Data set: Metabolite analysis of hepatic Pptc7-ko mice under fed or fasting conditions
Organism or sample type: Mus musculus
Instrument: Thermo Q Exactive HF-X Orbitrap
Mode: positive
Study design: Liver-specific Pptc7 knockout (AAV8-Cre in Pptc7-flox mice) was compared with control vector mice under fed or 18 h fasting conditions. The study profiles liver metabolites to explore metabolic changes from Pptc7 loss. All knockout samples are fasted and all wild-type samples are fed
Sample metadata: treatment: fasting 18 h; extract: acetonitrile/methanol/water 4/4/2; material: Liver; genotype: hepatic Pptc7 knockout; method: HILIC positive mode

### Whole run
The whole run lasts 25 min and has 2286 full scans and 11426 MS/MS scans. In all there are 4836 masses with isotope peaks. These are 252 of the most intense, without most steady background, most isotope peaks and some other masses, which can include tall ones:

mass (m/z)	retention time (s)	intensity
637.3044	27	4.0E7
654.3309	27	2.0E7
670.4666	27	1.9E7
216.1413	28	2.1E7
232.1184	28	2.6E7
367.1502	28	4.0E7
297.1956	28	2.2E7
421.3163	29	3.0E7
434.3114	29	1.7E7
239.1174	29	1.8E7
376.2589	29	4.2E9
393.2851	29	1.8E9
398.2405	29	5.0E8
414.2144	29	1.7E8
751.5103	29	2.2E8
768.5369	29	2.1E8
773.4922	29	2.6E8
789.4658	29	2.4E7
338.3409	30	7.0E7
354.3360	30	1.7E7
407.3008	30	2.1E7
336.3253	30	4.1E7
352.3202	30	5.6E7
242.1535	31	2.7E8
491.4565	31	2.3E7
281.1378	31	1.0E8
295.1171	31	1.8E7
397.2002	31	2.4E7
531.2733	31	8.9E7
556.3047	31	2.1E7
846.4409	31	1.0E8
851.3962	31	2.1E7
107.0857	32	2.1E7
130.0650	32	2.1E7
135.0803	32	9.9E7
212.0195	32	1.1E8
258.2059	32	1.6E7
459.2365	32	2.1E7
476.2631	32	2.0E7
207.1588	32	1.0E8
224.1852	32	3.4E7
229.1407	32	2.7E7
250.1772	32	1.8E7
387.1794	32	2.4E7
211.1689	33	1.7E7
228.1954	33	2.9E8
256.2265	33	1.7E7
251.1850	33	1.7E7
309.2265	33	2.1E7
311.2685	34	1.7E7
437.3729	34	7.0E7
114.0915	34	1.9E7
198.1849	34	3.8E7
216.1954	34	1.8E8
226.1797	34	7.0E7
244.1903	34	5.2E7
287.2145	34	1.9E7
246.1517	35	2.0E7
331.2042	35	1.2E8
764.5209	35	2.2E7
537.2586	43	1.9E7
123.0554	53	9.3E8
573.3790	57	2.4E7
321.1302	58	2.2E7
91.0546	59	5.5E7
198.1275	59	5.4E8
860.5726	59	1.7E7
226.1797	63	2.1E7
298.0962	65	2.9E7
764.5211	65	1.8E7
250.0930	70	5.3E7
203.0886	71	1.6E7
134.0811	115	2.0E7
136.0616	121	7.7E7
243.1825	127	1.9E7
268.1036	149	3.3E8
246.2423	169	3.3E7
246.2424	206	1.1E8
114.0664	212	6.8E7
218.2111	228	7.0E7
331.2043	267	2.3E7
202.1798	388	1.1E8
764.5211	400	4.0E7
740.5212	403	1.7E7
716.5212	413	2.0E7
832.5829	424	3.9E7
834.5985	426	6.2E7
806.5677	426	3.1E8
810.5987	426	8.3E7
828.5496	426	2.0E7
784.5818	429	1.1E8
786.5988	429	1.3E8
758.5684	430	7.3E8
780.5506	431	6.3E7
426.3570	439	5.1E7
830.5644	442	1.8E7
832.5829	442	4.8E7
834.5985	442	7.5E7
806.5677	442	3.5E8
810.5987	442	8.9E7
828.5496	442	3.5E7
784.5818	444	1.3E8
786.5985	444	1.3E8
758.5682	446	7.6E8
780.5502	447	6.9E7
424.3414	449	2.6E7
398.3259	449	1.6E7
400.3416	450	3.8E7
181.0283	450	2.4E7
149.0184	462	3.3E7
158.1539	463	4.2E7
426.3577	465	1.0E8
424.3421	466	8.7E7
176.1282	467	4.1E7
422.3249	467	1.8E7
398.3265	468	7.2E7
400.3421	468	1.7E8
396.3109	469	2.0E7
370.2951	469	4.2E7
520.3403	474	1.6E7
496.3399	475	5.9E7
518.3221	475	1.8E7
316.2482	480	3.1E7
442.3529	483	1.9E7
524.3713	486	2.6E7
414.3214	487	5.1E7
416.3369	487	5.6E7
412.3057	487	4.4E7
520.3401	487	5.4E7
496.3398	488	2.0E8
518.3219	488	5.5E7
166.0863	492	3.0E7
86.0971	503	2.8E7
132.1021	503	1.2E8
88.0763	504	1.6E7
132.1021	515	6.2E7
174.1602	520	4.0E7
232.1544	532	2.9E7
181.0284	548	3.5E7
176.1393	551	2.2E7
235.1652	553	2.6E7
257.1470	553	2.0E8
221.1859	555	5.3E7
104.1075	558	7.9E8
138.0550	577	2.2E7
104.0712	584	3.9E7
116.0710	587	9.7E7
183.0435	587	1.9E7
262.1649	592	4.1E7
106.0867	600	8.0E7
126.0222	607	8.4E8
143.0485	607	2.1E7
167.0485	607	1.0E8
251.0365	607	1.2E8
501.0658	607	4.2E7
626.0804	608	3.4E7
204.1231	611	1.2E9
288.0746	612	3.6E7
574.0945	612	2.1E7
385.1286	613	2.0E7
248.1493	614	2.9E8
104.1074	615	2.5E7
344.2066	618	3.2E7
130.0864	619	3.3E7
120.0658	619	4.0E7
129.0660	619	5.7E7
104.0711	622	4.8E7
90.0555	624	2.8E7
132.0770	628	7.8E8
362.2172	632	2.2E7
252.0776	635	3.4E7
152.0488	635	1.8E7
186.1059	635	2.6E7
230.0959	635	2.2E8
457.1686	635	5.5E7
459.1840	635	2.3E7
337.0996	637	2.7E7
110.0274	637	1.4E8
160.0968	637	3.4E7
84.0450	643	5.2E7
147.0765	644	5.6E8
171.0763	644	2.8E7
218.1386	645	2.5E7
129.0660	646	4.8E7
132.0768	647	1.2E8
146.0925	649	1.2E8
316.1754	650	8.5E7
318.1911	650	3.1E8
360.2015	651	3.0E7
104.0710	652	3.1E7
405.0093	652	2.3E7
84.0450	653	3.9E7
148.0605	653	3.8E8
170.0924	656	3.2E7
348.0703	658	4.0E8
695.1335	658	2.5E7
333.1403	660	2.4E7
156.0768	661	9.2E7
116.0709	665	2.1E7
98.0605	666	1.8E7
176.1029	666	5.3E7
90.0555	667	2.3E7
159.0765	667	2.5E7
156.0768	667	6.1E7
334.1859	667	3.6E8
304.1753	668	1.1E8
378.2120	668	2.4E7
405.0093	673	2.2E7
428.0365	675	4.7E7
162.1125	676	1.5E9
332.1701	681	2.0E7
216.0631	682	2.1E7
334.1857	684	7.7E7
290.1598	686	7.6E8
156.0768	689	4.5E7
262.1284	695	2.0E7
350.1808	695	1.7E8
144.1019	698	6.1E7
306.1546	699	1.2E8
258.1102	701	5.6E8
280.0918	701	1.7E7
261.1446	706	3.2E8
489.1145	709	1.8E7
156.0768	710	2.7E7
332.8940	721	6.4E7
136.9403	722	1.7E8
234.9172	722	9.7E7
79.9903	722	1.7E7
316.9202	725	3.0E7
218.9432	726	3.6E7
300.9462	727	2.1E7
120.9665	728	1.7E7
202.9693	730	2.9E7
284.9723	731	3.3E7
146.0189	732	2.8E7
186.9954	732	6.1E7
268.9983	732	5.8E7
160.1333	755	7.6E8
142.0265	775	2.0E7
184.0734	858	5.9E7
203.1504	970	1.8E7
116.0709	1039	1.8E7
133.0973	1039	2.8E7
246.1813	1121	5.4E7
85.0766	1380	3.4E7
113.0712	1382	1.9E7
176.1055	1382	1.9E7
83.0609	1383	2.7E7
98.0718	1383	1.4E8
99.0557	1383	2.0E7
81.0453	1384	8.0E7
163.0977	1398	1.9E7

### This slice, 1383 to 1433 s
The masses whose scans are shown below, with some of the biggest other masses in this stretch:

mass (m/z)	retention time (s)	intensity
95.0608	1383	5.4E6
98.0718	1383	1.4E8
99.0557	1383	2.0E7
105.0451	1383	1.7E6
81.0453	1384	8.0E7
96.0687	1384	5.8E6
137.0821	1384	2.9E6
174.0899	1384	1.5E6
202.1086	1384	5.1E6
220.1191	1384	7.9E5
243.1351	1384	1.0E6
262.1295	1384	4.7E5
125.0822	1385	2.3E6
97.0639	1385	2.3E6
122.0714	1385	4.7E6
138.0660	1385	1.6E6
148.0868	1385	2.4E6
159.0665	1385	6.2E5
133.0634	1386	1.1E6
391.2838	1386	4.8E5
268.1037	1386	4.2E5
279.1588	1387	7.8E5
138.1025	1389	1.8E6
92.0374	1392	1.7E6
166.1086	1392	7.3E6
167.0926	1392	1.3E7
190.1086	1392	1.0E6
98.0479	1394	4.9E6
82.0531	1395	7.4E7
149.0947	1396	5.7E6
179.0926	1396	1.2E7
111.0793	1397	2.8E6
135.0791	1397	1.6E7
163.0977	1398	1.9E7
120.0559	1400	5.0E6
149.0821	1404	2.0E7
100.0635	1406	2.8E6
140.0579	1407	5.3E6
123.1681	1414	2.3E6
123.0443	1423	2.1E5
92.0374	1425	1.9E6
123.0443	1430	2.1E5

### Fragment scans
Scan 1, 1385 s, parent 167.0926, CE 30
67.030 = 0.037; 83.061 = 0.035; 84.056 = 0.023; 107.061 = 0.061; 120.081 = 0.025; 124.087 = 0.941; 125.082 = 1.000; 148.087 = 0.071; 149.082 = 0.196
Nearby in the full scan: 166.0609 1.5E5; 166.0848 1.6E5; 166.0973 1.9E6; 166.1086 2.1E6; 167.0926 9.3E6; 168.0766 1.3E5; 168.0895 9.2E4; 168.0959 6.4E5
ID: C7H11N4O+; most likely C7H10N4O as [M+H]+. No structure assigned. Confidence 0.88.
Ranked candidates for C7H10N4O [M+H]+:
  N-(2-amino-6-methylpyrimidin-4-yl)acetamide, CC(=O)Nc1cc(C)nc(N)n1 (0.29)
  CC(=O)Nc1nc(C)nc(C)n1 (in silico) (0.05)
  not listed (0.66)
Fragment ions:
  107.061: C6H7N2+ (loss of CH4N2O)
  124.087: C6H10N3+ (loss of HNCO)
  125.082: C5H9N4+ (loss of C2H2O)
  149.082: C7H9N4+ (loss of H2O)

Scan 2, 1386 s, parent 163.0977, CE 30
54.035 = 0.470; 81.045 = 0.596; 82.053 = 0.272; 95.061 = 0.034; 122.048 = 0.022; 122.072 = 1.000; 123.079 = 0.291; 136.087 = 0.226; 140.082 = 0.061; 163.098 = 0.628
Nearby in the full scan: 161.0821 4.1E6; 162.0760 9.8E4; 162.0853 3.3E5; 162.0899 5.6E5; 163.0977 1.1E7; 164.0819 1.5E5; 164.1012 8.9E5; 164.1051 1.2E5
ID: Ion formula C8H11N4+; adduct and structure open. Confidence 1.00.
Fragment ions:
  54.035: C3H4N+
  81.045: C4H5N2+ (loss of C4H6N2)
  122.072: C6H8N3+ (loss of C2H3N)
  123.079: C6H9N3+•
  136.087: C7H10N3+ (loss of HCN)
  163.098: precursor

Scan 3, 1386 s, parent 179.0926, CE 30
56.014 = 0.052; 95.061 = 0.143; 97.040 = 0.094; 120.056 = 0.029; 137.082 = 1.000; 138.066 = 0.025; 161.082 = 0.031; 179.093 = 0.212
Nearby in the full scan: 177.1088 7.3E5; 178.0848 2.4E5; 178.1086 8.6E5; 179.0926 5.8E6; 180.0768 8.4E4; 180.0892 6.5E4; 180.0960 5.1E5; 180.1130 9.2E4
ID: Ion formula C8H11N4O+; adduct and structure open. Confidence 1.00.
Fragment ions:
  56.014: C2H2NO+
  95.061: C5H7N2+ (loss of C3H4N2O)
  97.040: C4H5N2O+ (loss of C4H6N2)
  137.082: C6H9N4+ (loss of C2H2O)
  179.093: precursor

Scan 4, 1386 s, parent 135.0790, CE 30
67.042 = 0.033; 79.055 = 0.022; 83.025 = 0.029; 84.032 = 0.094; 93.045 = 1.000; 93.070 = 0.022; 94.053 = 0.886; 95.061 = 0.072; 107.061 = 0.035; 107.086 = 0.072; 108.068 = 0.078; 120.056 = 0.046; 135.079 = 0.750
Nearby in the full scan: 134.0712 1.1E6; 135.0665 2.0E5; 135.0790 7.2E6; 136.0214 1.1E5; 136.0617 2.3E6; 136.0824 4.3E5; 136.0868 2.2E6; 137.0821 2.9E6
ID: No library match. No confident formula. Small ions: 107.086 C8H11+, 95.061 C5H7N2+, 93.045 C5H5N2+.

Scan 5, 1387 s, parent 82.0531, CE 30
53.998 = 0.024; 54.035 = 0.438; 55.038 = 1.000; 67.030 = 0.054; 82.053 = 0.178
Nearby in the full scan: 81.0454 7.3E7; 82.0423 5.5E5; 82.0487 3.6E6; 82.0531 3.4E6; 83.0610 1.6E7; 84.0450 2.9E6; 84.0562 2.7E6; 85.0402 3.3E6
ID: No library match. No confident formula. Small ions: 67.030 C3H3N2+, 54.035 C3H4N+. The spectrum may be mixed.

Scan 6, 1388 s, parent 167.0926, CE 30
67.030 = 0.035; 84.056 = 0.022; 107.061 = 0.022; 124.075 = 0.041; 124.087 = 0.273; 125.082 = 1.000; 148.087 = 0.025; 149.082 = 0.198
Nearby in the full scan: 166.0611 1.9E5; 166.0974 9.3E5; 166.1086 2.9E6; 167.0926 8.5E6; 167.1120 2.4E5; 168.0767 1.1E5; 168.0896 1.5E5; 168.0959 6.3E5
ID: C7H11N4O+; most likely C7H10N4O as [M+H]+. No structure assigned. Confidence 0.91.
Ranked candidates for C7H10N4O [M+H]+:
  CC(=O)Nc1nc(C)nc(C)n1 (in silico) (0.06)
  CC(=O)Nc1nnc(C)c(C)n1 (in silico) (0.05)
  N-[6-(methylamino)pyrimidin-4-yl]acetamide, CNc1cc(NC(C)=O)ncn1 (0.04)
  not listed (0.85)
Fragment ions:
  124.087: C6H10N3+ (loss of HNCO)
  125.082: C5H9N4+ (loss of C2H2O)
  149.082: C7H9N4+ (loss of H2O)

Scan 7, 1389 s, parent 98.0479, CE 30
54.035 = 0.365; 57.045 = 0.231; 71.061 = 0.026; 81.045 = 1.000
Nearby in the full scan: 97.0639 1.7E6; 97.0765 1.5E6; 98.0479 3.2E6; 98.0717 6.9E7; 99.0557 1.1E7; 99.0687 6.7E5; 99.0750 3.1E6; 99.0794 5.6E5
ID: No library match. No confident formula. Small ions: 81.045 C4H5N2+, 57.045 C2H5N2+, 54.035 C3H4N+. The spectrum may be mixed.

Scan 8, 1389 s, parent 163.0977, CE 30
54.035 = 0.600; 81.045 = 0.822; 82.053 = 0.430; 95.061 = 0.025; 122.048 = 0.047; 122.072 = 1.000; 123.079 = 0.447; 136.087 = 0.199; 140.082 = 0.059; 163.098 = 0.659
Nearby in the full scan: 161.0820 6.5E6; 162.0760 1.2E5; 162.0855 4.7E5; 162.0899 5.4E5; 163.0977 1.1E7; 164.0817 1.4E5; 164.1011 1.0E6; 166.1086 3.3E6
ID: Ion formula C8H11N4+; adduct and structure open. Confidence 1.00.
Fragment ions:
  54.035: C3H4N+
  81.045: C4H5N2+ (loss of C4H6N2)
  122.072: C6H8N3+ (loss of C2H3N)
  123.079: C6H9N3+•
  136.087: C7H10N3+ (loss of HCN)
  163.098: precursor

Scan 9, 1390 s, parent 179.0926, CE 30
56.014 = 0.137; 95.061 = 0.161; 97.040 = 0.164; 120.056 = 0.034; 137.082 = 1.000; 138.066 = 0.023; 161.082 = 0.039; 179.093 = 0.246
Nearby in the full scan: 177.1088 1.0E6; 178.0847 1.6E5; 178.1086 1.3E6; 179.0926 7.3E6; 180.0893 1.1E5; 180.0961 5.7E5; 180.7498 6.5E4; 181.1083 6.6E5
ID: Ion formula C8H11N4O+; adduct and structure open. Confidence 1.00.
Fragment ions:
  56.014: C2H2NO+
  95.061: C5H7N2+ (loss of C3H4N2O)
  97.040: C4H5N2O+ (loss of C4H6N2)
  137.082: C6H9N4+ (loss of C2H2O)
  179.093: precursor

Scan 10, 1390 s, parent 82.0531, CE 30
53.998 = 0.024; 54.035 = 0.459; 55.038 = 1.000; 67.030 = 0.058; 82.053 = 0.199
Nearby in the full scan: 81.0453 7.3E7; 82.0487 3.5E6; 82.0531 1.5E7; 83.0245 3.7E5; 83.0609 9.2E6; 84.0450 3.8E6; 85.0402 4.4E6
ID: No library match. No confident formula. Small ions: 67.030 C3H3N2+, 54.035 C3H4N+.

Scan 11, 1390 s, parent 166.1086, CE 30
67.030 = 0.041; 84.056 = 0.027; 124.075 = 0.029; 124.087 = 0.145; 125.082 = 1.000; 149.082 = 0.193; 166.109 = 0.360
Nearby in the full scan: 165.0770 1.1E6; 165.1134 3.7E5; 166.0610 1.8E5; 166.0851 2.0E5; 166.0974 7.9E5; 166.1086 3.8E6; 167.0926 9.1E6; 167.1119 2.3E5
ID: Ion formula C7H12N5+; adduct and structure open. Confidence 1.00.
Fragment ions:
  67.030: C3H3N2+ (loss of C4H9N3)
  124.087: C6H10N3+ (loss of CH2N2)
  125.082: C5H9N4+ (loss of C2H3N)
  149.082: C7H9N4+ (loss of NH3)
  166.109: precursor

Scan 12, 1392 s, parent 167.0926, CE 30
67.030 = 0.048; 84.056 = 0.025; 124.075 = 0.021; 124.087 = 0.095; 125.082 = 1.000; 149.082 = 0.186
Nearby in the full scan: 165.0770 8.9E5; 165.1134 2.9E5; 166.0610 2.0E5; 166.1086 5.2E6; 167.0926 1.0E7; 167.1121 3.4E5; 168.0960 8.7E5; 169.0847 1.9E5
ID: C7H11N4O+; most likely C7H10N4O as [M+H]+. No structure assigned. Confidence 0.91.
Ranked candidates for C7H10N4O [M+H]+:
  CC(=O)Nc1nc(C)nc(C)n1 (in silico) (0.06)
  CC(=O)Nc1nnc(C)c(C)n1 (in silico) (0.05)
  N-[6-(methylamino)pyrimidin-4-yl]acetamide, CNc1cc(NC(C)=O)ncn1 (0.04)
  not listed (0.85)
Fragment ions:
  67.030: C3H3N2+
  124.087: C6H10N3+ (loss of HNCO)
  125.082: C5H9N4+ (loss of C2H2O)
  149.082: C7H9N4+ (loss of H2O)

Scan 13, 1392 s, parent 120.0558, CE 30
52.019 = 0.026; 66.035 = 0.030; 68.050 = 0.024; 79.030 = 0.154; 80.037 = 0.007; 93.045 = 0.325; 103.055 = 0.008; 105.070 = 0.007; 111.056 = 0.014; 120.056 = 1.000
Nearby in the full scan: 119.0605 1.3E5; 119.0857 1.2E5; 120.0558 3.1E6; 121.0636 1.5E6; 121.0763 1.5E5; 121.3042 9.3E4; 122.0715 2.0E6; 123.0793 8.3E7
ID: Ion formula C6H6N3+; adduct and structure open. Confidence 1.00.
Fragment ions:
  52.019: C3H2N+ (loss of C3H4N2)
  66.035: C4H4N+ (loss of C2H2N2)
  79.030: C4H3N2+ (loss of C2H3N)
  93.045: C5H5N2+ (loss of HCN)
  120.056: precursor

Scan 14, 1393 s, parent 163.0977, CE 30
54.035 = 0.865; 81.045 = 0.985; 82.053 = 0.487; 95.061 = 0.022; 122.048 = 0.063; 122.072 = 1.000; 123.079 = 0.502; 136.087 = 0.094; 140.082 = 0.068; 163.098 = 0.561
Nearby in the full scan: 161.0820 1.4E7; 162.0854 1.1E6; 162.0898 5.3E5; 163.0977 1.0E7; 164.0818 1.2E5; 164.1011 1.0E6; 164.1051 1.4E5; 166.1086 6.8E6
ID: Ion formula C8H11N4+; adduct and structure open. Confidence 1.00.
Fragment ions:
  54.035: C3H4N+
  81.045: C4H5N2+ (loss of C4H6N2)
  122.072: C6H8N3+ (loss of C2H3N)
  123.079: C6H9N3+•
  136.087: C7H10N3+ (loss of HCN)
  163.098: precursor

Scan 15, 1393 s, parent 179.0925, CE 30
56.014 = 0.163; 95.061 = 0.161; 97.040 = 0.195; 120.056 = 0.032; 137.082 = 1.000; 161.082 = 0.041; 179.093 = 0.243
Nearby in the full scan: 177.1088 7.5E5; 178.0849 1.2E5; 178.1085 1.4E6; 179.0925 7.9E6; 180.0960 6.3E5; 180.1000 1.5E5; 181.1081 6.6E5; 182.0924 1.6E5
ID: Ion formula C8H11N4O+; adduct and structure open. Confidence 1.00.
Fragment ions:
  56.014: C2H2NO+
  95.061: C5H7N2+ (loss of C3H4N2O)
  97.040: C4H5N2O+ (loss of C4H6N2)
  137.082: C6H9N4+ (loss of C2H2O)
  161.082: C8H9N4+ (loss of H2O)
  179.093: precursor

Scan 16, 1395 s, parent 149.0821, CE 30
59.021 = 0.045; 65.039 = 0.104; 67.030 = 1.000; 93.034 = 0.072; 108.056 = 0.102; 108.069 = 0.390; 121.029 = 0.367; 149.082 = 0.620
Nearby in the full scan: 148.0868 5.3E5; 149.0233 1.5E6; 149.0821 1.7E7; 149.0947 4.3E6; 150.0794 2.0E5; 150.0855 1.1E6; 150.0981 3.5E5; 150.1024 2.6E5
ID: Ion formula C7H9N4+; adduct and structure open. Confidence 0.98.
Ranked candidates for C7H8N4 [M+H]+:
  (2,6-dimethylpyrimidin-4-yl)cyanamide, Cc1cc(NC#N)nc(C)n1 (0.40)
  5,7-dimethyl-[1,2,4]triazolo[1,5-a]pyrimidine, Cc1cc(C)n2ncnc2n1 (0.08)
  (4,6-Dimethylpyrimidin-2-yl)cyanamide, Cc1cc(C)nc(NC#N)n1 (0.06)
  not listed (0.46)
Fragment ions:
  65.039: C5H5+ (loss of C2H4N4)
  67.030: C3H3N2+ (loss of C4H6N2)
  108.056: C5H6N3+ (loss of C2H3N)
  108.069: C6H8N2+•
  149.082: precursor

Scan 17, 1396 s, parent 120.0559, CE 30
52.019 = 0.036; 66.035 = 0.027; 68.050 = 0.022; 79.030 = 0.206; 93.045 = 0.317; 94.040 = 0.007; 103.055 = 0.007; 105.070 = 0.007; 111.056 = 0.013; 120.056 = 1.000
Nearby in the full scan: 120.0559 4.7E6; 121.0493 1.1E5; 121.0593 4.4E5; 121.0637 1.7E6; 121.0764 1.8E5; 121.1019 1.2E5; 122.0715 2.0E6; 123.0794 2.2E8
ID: Ion formula C6H6N3+; adduct and structure open. Confidence 1.00.
Fragment ions:
  52.019: C3H2N+ (loss of C3H4N2)
  66.035: C4H4N+ (loss of C2H2N2)
  79.030: C4H3N2+ (loss of C2H3N)
  93.045: C5H5N2+ (loss of HCN)
  120.056: precursor

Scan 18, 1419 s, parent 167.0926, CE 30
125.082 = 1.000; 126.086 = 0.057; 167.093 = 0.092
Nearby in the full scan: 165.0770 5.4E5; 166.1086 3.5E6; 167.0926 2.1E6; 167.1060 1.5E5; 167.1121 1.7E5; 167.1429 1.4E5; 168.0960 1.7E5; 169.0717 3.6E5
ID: C7H11N4O+; most likely C7H10N4O as [M+H]+. No structure assigned. Confidence 0.78. Class: Organonitrogen compounds.
Ranked candidates for C7H10N4O [M+H]+:
  CC(=O)Nc1nc(C)nc(C)n1 (in silico) (0.09)
  CC(=O)Nc1nnc(C)c(C)n1 (in silico) (0.07)
  not listed (0.84)
Fragment ions:
  125.082: C5H9N4+ (loss of C2H2O)
  167.093: precursor

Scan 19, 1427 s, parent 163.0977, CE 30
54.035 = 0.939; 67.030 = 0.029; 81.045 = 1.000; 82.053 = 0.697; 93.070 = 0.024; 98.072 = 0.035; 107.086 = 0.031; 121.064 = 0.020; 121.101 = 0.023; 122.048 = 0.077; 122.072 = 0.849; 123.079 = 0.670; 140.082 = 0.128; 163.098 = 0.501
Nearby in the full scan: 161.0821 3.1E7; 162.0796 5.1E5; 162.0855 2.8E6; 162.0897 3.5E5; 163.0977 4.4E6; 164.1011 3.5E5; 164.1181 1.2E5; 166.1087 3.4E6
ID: Ion formula C8H11N4+; adduct and structure open. Confidence 1.00.
Fragment ions:
  54.035: C3H4N+
  81.045: C4H5N2+ (loss of C4H6N2)
  122.072: C6H8N3+ (loss of C2H3N)
  123.079: C6H9N3+•
  163.098: precursor

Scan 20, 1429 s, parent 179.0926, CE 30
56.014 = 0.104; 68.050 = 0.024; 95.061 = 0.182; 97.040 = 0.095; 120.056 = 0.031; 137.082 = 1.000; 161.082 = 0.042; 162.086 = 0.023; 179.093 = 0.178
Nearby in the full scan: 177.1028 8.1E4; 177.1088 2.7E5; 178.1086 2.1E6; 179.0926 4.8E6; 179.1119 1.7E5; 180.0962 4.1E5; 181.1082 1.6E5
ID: Ion formula C8H11N4O+; adduct and structure open. Confidence 1.00.
Fragment ions:
  56.014: C2H2NO+
  95.061: C5H7N2+ (loss of C3H4N2O)
  97.040: C4H5N2O+ (loss of C4H6N2)
  137.082: C6H9N4+ (loss of C2H2O)
  161.082: C8H9N4+ (loss of H2O)
  179.093: precursor

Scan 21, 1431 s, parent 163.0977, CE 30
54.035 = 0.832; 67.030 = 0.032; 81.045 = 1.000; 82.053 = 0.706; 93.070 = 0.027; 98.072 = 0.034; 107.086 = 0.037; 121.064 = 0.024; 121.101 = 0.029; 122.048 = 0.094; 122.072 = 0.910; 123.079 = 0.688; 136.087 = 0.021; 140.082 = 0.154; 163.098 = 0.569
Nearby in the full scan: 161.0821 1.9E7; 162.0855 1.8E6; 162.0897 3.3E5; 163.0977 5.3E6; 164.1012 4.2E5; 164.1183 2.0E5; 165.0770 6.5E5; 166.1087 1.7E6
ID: Ion formula C8H11N4+; adduct and structure open. Confidence 1.00.
Fragment ions:
  54.035: C3H4N+
  81.045: C4H5N2+ (loss of C4H6N2)
  122.072: C6H8N3+ (loss of C2H3N)
  123.079: C6H9N3+•
  163.098: precursor

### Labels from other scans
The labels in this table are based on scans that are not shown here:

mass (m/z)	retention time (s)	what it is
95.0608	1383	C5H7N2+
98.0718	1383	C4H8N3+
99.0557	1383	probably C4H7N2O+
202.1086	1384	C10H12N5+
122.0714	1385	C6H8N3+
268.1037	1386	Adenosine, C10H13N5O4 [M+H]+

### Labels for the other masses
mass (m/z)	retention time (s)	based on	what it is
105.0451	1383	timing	probably [M+H-NH3]+ of the molecule that gives 122.0714 (C6H7N3)
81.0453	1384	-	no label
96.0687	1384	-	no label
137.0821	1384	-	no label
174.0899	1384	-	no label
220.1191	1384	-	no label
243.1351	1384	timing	probably [2M+H]+ of the molecule that gives 122.0714 (C6H7N3)
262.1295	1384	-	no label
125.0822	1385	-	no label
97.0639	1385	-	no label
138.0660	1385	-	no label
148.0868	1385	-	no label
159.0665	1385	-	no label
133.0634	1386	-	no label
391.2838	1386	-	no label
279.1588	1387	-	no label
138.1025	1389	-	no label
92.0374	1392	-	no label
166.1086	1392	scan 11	C7H12N5+
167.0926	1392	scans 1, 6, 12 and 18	probably C7H10N4O [M+H]+
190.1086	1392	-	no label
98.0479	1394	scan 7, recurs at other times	no label (perhaps background, or a peak's tail)
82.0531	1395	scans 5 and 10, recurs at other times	no label (perhaps background, or a peak's tail)
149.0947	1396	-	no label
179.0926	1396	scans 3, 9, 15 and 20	C8H11N4O+
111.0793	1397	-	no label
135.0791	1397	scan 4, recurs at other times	no label (perhaps background, or a peak's tail)
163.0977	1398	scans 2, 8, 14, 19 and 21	C8H11N4+
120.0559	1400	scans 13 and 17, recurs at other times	C6H6N3+ (perhaps background, or a peak's tail)
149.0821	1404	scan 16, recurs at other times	C7H9N4+ (perhaps background, or a peak's tail)
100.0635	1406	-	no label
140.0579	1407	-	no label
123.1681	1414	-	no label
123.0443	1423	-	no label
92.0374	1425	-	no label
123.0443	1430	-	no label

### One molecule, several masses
- At 1385 s, 3 masses probably come from one molecule, C6H7N3: 122.0714 [M+H]+, 243.1351 [2M+H]+ and 105.0451 [M+H-NH3]+.